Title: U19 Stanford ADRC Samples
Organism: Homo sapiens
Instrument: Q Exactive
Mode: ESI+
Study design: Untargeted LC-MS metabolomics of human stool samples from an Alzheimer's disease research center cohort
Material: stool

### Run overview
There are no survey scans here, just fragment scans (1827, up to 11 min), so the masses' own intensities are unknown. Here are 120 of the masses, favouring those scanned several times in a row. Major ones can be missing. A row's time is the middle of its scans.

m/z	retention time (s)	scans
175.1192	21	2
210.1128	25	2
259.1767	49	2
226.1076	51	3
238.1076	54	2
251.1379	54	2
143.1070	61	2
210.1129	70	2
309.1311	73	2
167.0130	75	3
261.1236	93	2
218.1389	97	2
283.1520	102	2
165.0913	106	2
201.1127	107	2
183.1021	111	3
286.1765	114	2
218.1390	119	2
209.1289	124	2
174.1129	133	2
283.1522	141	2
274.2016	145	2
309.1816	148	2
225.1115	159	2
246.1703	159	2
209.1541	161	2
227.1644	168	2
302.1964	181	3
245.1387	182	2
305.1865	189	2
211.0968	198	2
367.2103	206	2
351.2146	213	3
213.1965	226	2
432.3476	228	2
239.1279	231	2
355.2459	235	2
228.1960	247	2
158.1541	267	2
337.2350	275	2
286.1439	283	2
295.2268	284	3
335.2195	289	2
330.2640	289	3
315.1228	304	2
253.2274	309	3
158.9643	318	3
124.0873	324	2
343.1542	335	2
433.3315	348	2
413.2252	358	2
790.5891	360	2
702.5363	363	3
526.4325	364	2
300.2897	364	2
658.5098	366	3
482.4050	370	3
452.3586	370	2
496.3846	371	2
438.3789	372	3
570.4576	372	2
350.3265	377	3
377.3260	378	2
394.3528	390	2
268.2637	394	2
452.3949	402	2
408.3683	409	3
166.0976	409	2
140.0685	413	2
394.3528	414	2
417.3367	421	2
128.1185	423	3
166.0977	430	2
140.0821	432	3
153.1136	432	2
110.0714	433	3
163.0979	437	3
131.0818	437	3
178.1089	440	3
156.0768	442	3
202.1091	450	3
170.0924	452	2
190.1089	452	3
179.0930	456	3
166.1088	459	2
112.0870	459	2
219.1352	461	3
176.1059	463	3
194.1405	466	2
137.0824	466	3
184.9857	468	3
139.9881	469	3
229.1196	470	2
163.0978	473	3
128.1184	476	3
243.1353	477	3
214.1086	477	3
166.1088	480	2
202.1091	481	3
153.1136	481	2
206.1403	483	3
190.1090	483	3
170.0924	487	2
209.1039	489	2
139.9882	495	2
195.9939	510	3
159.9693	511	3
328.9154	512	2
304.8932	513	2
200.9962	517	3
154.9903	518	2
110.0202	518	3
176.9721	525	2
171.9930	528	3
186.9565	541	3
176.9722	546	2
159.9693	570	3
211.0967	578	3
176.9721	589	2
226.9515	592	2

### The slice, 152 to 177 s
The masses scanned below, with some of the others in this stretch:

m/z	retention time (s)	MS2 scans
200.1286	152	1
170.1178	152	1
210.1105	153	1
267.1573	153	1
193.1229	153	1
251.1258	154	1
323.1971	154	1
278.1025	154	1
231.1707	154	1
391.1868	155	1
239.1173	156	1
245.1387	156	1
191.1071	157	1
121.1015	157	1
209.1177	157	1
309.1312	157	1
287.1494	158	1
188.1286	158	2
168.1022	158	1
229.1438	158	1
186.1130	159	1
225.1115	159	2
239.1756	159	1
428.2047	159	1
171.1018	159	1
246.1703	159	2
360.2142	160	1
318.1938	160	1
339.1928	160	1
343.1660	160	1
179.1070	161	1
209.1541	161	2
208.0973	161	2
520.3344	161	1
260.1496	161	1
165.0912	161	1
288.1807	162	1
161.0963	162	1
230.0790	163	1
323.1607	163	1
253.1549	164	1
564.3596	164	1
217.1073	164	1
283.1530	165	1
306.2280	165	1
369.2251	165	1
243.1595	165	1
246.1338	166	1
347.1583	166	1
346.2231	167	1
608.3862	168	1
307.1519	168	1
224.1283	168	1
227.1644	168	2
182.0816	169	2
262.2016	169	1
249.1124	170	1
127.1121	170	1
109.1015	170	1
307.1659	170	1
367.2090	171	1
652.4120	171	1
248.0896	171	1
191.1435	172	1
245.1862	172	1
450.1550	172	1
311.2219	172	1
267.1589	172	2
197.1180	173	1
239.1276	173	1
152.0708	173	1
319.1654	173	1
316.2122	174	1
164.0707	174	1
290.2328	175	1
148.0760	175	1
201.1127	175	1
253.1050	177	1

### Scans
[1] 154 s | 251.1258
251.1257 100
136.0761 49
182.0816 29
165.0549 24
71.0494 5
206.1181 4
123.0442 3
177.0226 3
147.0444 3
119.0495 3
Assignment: Ion formula probably C12H20NaO4+. This scan alone may not settle the call.

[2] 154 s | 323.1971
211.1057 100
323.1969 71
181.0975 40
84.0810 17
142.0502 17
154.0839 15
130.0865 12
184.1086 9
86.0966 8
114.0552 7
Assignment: Ion formula probably C17H27N2O4+. This spectrum alone may not be enough to confirm it.

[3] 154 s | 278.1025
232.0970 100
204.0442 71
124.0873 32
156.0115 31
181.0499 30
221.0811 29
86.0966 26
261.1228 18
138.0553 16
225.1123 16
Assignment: Precursor loses CH2O2 to 232.0970. Fragment formulas: 232.0970 C13H14NO3+, 221.0811 C12H13O4+, 181.0499 C9H9O4+. Ion formula probably C14H16NO5+. Confidence 0.78.

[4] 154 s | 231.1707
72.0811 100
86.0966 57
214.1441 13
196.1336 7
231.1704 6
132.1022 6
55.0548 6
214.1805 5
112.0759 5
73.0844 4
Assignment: Precursor loses NH3 to 214.1441. Assigned ions: 214.1441 C11H20NO3+, 196.1336 C11H18NO2+, 86.0966 C5H12N+, 72.0811 C4H10N+. Likely formula C11H22N2O3 ([M+H]+, ion C11H23N2O3+). Confidence 0.99. Likely class: Carboxylic acids and derivatives.
Possible structures for C11H22N2O3 [M+H]+ (probability): Valylleucine, CC(C)CC(NC(=O)C(N)C(C)C)C(=O)O, p=0.17; ValylIsoleucine, CCC(C)C(NC(=O)C(N)C(C)C)C(=O)O, p=0.11; something else, p=0.72

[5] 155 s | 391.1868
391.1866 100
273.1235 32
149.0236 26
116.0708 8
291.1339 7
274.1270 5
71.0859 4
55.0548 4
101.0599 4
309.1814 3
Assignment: Formula candidates: C20H27N2O6+, score 0.63. If C20H27N2O6+: fragments: 273.1235 C15H17N2O3+, 149.0236 C8H5O3+. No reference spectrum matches.

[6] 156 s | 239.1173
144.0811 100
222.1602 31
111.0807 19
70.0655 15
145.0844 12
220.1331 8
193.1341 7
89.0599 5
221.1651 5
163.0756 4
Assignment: Ion formula probably C15H15N2O+. This spectrum alone may not be enough to confirm it. Confidence 0.51.

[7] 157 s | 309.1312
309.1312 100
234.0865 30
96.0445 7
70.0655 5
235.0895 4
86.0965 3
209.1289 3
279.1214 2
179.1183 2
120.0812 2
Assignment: Small ions: 120.0812 C8H10N+, 96.0445 C5H6NO+, 86.0965 C5H12N+, 70.0655 C4H8N+. Often a marker: 70.0655 (proline immonium); isomers are possible. No formula scored well. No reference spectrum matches.

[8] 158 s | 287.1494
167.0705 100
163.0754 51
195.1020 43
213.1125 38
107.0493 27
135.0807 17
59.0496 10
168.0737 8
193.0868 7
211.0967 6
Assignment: Fragment formulas: 195.1020 C11H15O3+, 167.0705 C9H11O3+. Likely formula C14H22O6 ([M+H]+, ion C14H23O6+). Confidence 0.85.
Possible structures for C14H22O6 [M+H]+ (probability): COc1cc(CCCO)cc(OC)c1OC(CO)CO, p=0.14; something else, p=0.86

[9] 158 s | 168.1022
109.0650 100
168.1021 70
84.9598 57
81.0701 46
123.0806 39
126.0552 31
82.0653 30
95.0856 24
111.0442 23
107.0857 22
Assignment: Precursor loses C3H6 to 126.0552, CH3NO to 123.0806. Peaks explained: 109.0650 C7H9O+, 81.0701 C6H9+. Likely formula C9H13NO2 ([M+H]+, ion C9H14NO2+). Confidence 0.75.
Possible structures for C9H13NO2 [M+H]+ (probability): Azaspirodecanedione, O=C1CC2(CCCC2)CC(=O)N1, p=0.42; something else, p=0.58

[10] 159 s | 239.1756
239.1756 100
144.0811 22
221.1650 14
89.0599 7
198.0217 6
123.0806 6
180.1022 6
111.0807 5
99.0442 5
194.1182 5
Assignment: Assigned product ions: 221.1650 C13H21N2O+, 180.1022 C10H14NO2+, 144.0811 C10H10N+, 123.0806 C8H11O+, 111.0807 C7H11O+, 99.0442 C5H7O2+. Ion formula probably C13H23N2O2+. Confidence 0.76.

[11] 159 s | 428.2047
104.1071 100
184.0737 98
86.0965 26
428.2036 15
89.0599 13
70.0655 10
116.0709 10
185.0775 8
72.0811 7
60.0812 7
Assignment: Assigned product ions: 184.0737 C5H15NO4P+, 104.1071 C5H14NO+, 89.0599 C4H9O2+, 86.0965 C5H12N+. Probably LPC 9:1;O2, C17H34NO9P, as [M+H]+. Confidence 0.75.

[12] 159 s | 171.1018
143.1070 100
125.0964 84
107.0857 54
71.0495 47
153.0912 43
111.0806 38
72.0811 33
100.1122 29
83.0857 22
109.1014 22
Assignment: Precursor loses H2O to 153.0912, CO to 143.1070, CH2O2 to 125.0964, CH2O2 + H2O to 107.0857. Small ions: 143.1070 C8H15O2+, 125.0964 C8H13O+, 111.0806 C7H11O+, 107.0857 C8H11+, 71.0495 C4H7O+. No formula scored well. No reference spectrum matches.

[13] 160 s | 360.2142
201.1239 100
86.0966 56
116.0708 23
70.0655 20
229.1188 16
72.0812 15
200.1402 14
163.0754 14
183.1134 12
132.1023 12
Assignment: Likely formula C16H29N3O6 ([M+H]+, ion C16H30N3O6+). Confidence 0.84. Likely class: Polypeptides. This scan alone may not settle the call.
Possible structures for C16H29N3O6 [M+H]+ (probability): Asp-Ile-Ile, CCC(C)C(NC(=O)C(NC(=O)C(N)CC(=O)O)C(C)CC)C(=O)O, p=0.09; Asp-Leu-Ile, CCC(C)C(NC(=O)C(CC(C)C)NC(=O)C(N)CC(=O)O)C(=O)O, p=0.06; Asp-Leu-Leu, CC(C)CC(NC(=O)C(CC(C)C)NC(=O)C(N)CC(=O)O)C(=O)O, p=0.06; Asp-Ile-Leu, CCC(C)C(NC(=O)C(N)CC(=O)O)C(=O)NC(CC(C)C)C(=O)O, p=0.06; something else, p=0.73

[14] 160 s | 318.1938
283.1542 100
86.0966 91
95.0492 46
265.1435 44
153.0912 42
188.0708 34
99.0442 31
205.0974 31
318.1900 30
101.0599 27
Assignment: Fragments: 283.1542 C15H23O5+, 265.1435 C15H21O4+, 153.0912 C9H13O2+, 95.0492 C6H7O+. Ion formula probably C15H28NO6+. Confidence 0.70.

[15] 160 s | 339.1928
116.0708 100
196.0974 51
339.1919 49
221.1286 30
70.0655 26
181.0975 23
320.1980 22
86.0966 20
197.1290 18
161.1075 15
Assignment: Ion formula probably C17H27N2O5+. This scan alone may not settle the call. Confidence 0.70.

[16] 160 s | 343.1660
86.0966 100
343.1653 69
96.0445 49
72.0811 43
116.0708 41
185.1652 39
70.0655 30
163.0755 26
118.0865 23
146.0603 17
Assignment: Likely formula C19H22N2O4 ([M+H]+, ion C19H23N2O4+). Confidence 0.80. Likely class: Carboxylic acids and derivatives. This scan alone may not settle the call.

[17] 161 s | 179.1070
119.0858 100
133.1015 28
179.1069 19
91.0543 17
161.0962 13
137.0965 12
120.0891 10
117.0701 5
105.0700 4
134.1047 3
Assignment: Peaks explained: 133.1015 C10H13+, 119.0858 C9H11+, 91.0543 C7H7+. The ion is C11H15O2+. Confidence 1.00.

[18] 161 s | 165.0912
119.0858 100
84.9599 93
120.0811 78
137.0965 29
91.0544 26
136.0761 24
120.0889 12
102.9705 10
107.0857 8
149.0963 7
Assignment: Precursor loses CO to 137.0965, CH2O2 to 119.0858. Small ions: 137.0965 C9H13O+, 136.0761 C8H10NO+, 120.0811 C8H10N+, 119.0858 C9H11+, 91.0544 C7H7+. Often a marker: 136.0761 (tyrosine immonium), 120.0811 (phenylalanine immonium), 91.0544 (benzyl or tropylium); isomers are possible. No formula scored well. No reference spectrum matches.

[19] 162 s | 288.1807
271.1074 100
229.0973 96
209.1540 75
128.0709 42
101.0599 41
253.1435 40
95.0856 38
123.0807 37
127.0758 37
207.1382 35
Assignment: Precursor loses H2O + NH3 to 253.1435. Fragments: 253.1435 C14H21O4+, 209.1540 C13H21O2+, 128.0709 C6H10NO2+, 101.0599 C5H9O2+. Ion formula probably C14H26NO5+. Confidence 0.59.

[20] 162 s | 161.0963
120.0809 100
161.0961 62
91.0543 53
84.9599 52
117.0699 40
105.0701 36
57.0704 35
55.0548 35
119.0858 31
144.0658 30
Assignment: Precursor loses C2H2O to 119.0858. Small ions: 120.0809 C8H10N+, 117.0699 C9H9+, 105.0701 C8H9+, 91.0543 C7H7+, 55.0548 C4H7+. Often a marker: 120.0809 (phenylalanine immonium), 91.0543 (benzyl or tropylium); isomers are possible. No formula scored well. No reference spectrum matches.

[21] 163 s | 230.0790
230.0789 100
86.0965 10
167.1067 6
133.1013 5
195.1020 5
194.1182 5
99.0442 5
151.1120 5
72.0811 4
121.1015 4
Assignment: Peaks explained: 133.1013 C10H13+, 121.1015 C9H13+, 99.0442 C5H7O2+, 72.0811 C4H10N+. Ion formula probably C11H13NNaO3+. Confidence 0.65.

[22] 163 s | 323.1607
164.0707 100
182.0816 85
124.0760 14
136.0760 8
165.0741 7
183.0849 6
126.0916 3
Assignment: Assigned ions: 182.0816 C9H12NO3+, 164.0707 C9H10NO2+, 124.0760 C7H10NO+. Ion formula probably C16H23N2O5+. Confidence 0.51.

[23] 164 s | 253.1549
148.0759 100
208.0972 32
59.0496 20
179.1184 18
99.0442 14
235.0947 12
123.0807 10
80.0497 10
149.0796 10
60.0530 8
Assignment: Precursor loses C2H7N to 208.0972. Assigned ions: 208.0972 C11H14NO3+, 148.0759 C9H10NO+. Ion formula probably C13H21N2O3+. Confidence 0.76.

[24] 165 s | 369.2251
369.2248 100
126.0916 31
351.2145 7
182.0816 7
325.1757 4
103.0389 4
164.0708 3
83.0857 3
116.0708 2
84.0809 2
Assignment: Precursor loses H2O to 351.2145. Ion formula probably C18H34NaO6+. This scan alone may not settle the call.

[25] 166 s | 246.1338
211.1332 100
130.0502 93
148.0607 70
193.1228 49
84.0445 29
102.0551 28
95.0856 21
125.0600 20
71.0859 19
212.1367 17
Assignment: Fragment formulas: 148.0607 C5H10NO4+, 130.0502 C5H8NO3+, 102.0551 C4H8NO2+, 84.0445 C4H6NO+. The ion is C11H20NO5+. Confidence 1.00. Likely class: Carboxylic acids and derivatives.

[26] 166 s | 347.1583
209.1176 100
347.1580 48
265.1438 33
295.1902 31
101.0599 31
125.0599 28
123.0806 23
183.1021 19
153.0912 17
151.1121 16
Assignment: Ion formula probably C16H24N2NaO5+. Another ion of the same compound would help confirm this. Confidence 0.54.

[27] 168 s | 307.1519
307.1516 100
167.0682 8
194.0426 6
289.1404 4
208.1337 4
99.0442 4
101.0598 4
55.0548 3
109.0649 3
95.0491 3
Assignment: Precursor loses H2O to 289.1404. Small ions: 109.0649 C7H9O+, 101.0598 C5H9O2+, 99.0442 C5H7O2+, 95.0491 C6H7O+, 55.0548 C4H7+. No formula scored well. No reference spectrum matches.

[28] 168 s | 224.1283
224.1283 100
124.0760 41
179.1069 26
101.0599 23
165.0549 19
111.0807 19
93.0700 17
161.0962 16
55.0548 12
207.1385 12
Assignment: Precursor loses CH3NO to 179.1069, C3H9N to 165.0549. Assigned ions: 179.1069 C11H15O2+, 165.0549 C9H9O3+, 124.0760 C7H10NO+, 111.0807 C7H11O+, 101.0599 C5H9O2+, 93.0700 C7H9+. Ion formula probably C12H18NO3+. Confidence 0.87.

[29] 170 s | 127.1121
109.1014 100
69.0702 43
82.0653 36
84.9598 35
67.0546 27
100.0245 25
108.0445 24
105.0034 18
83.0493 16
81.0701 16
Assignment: Precursor loses H2O to 109.1014, C2H6O to 81.0701. Likely formula C8H14O ([M+H]+, ion C8H15O+). Confidence 0.80.
Possible structures for C8H14O [M+H]+ (probability): sulcatone, CC(=O)CCC=C(C)C, p=0.16; 5-Octen-2-one, CCC=CCCC(C)=O, p=0.16; 5-Methyl-5-hepten-2-one, CC=C(C)CCC(C)=O, p=0.05; something else, p=0.63

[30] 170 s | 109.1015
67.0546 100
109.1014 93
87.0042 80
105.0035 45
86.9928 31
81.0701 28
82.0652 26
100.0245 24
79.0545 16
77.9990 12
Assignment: Comes out with scan 29, and together they fit one molecule, C8H14O, as [M+H]+ there and [M+H-H2O]+ here. That would make the ion C8H13+.

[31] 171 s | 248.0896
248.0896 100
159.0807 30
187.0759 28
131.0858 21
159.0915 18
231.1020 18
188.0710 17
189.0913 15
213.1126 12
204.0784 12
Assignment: Fragment formulas: 188.0710 C11H10NO2+, 159.0807 C11H11O+, 131.0858 C10H11+. Ion formula probably C11H15NNaO4+.

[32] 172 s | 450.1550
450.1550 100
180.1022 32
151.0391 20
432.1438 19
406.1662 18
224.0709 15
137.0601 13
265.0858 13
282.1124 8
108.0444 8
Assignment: Fragment formulas: 180.1022 C10H14NO2+, 151.0391 C8H7O3+. Likely formula C25H23NO7 ([M+H]+, ion C25H24NO7+). Confidence 0.92.

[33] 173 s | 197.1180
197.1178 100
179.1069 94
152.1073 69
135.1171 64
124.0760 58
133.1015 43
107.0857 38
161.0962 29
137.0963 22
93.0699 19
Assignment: Assigned product ions: 179.1069 C11H15O2+, 161.0962 C11H13O+, 137.0963 C9H13O+, 135.1171 C10H15+, 133.1015 C10H13+, 107.0857 C8H11+. The ion is C11H17O3+. Confidence 0.92.
Possible structures for C11H16O3 [M+H]+ (probability): Loliolide, CC1(C)CC(O)CC2(C)OC(=O)C=C12, p=0.19; something else, p=0.81

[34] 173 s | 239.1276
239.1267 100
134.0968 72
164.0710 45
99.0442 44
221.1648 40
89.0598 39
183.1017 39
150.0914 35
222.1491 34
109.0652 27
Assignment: Small ions: 134.0968 C9H12N+, 109.0652 C7H9O+, 99.0442 C5H7O2+, 89.0598 C4H9O2+. Often a marker: 89.0598 (polyethylene glycol unit); isomers are possible. No formula scored well. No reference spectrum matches.

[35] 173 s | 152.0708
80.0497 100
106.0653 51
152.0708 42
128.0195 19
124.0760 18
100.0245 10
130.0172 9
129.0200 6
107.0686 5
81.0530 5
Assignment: Assigned product ions: 124.0760 C7H10NO+, 106.0653 C7H8N+, 80.0497 C5H6N+. The ion is C8H10NO2+. Confidence 0.98.

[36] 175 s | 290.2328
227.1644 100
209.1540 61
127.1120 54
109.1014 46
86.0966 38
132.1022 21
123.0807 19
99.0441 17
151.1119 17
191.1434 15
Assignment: Assigned ions: 227.1644 C13H23O3+, 209.1540 C13H21O2+, 127.1120 C8H15O+, 123.0807 C8H11O+, 109.1014 C8H13+, 99.0441 C5H7O2+. The ion is C15H32NO4+. Confidence 0.96.

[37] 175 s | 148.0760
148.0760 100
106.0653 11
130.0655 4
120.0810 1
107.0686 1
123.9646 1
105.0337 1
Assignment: Fragment formulas: 130.0655 C9H8N+, 120.0810 C8H10N+, 106.0653 C7H8N+, 105.0337 C7H5O+. The ion is C9H10NO+. Confidence 1.00.

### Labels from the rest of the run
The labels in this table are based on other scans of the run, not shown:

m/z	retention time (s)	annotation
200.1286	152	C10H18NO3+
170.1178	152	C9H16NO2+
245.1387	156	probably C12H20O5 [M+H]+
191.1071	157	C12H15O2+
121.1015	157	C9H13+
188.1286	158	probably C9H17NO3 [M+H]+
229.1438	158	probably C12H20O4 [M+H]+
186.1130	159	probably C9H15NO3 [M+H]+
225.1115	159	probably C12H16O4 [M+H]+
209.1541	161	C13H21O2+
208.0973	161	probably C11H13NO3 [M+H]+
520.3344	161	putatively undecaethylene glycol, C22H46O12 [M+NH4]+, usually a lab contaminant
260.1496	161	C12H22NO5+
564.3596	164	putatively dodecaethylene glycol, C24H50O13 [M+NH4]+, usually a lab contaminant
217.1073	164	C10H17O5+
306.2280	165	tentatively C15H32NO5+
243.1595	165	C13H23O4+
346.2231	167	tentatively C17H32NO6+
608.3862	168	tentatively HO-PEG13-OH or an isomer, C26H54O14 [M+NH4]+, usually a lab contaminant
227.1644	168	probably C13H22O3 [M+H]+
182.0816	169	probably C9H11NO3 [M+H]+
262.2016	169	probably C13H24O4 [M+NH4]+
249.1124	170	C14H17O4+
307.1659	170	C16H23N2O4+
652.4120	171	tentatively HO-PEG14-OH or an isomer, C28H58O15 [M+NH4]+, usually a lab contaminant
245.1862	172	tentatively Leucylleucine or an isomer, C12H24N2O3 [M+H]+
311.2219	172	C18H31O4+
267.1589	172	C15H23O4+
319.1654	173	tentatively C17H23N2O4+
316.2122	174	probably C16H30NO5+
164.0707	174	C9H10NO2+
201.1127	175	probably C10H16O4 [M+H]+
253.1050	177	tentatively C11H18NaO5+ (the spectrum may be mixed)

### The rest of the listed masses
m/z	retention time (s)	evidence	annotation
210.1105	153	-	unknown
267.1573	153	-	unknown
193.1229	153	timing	probably [M+H-2H2O]+ of the molecule that gives 229.1438 (C12H20O4)
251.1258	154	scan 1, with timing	probably [M+Na]+ of the molecule that gives 229.1438 (C12H20O4)
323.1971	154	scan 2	tentatively C17H27N2O4+
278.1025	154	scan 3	tentatively C14H16NO5+
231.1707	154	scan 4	probably C11H22N2O3 [M+H]+
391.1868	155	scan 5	unknown
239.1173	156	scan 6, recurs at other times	tentatively C15H15N2O+ (perhaps background, or a peak's tail)
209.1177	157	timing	probably [M+H-2H2O]+ of the molecule that gives 245.1387 (C12H20O5)
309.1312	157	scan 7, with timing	probably [M+Na]+ of the molecule that gives 287.1494 (C14H22O6)
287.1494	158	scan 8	probably C14H22O6 [M+H]+
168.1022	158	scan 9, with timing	probably [M+H-H2O]+ of the molecule that gives 186.1130 (C9H15NO3)
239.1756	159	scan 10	tentatively C13H23N2O2+
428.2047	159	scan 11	likely LPC 9:1;O2, C17H34NO9P [M+H]+
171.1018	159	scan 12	unknown
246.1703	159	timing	probably [M+NH4]+ of the molecule that gives 229.1438 (C12H20O4)
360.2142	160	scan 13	probably C16H29N3O6 [M+H]+
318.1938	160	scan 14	tentatively C15H28NO6+
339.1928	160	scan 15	tentatively C17H27N2O5+
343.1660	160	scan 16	probably C19H22N2O4 [M+H]+
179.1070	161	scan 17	C11H15O2+
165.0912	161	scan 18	unknown
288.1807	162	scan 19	tentatively C14H26NO5+
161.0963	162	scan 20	unknown
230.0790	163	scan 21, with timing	probably [M+Na]+ of the molecule that gives 208.0973 (C11H13NO3)
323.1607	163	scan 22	tentatively C16H23N2O5+
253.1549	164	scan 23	tentatively C13H21N2O3+
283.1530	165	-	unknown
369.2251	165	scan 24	tentatively C18H34NaO6+
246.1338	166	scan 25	C11H20NO5+
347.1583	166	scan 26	tentatively C16H24N2NaO5+
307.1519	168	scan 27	unknown
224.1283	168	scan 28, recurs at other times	tentatively C12H18NO3+ (perhaps background, or a peak's tail)
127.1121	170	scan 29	probably C8H14O [M+H]+
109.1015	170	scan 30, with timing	probably [M+H-H2O]+ of the molecule that gives 127.1121 (C8H14O)
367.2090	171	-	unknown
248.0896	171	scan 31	tentatively C11H15NNaO4+
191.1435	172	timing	probably [M+H-2H2O]+ of the molecule that gives 227.1644 (C13H22O3)
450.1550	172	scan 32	probably C25H23NO7 [M+H]+
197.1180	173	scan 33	C11H17O3+
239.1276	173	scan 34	unknown
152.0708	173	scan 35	C8H10NO2+
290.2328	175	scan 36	C15H32NO4+
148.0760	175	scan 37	C9H10NO+

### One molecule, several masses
- At 156 s, 2 masses probably come from one molecule, C12H20O5: 245.1387 [M+H]+ and 209.1177 [M+H-2H2O]+.
- At 158 s, 2 masses probably come from one molecule, C14H22O6: 287.1494 [M+H]+ and 309.1312 [M+Na]+.
- At 158 s, 4 masses probably come from one molecule, C12H20O4: 229.1438 [M+H]+, 251.1258 [M+Na]+, 246.1703 [M+NH4]+ and 193.1229 [M+H-2H2O]+.
- At 159 s, 2 masses probably come from one molecule, C9H15NO3: 186.1130 [M+H]+ and 168.1022 [M+H-H2O]+.
- At 161 s, 2 masses probably come from one molecule, C11H13NO3: 208.0973 [M+H]+ and 230.0790 [M+Na]+.
- At 168 s, 2 masses probably come from one molecule, C13H22O3: 227.1644 [M+H]+ and 191.1435 [M+H-2H2O]+.
- At 170 s, 2 masses probably come from one molecule, C8H14O: 127.1121 [M+H]+ and 109.1015 [M+H-H2O]+.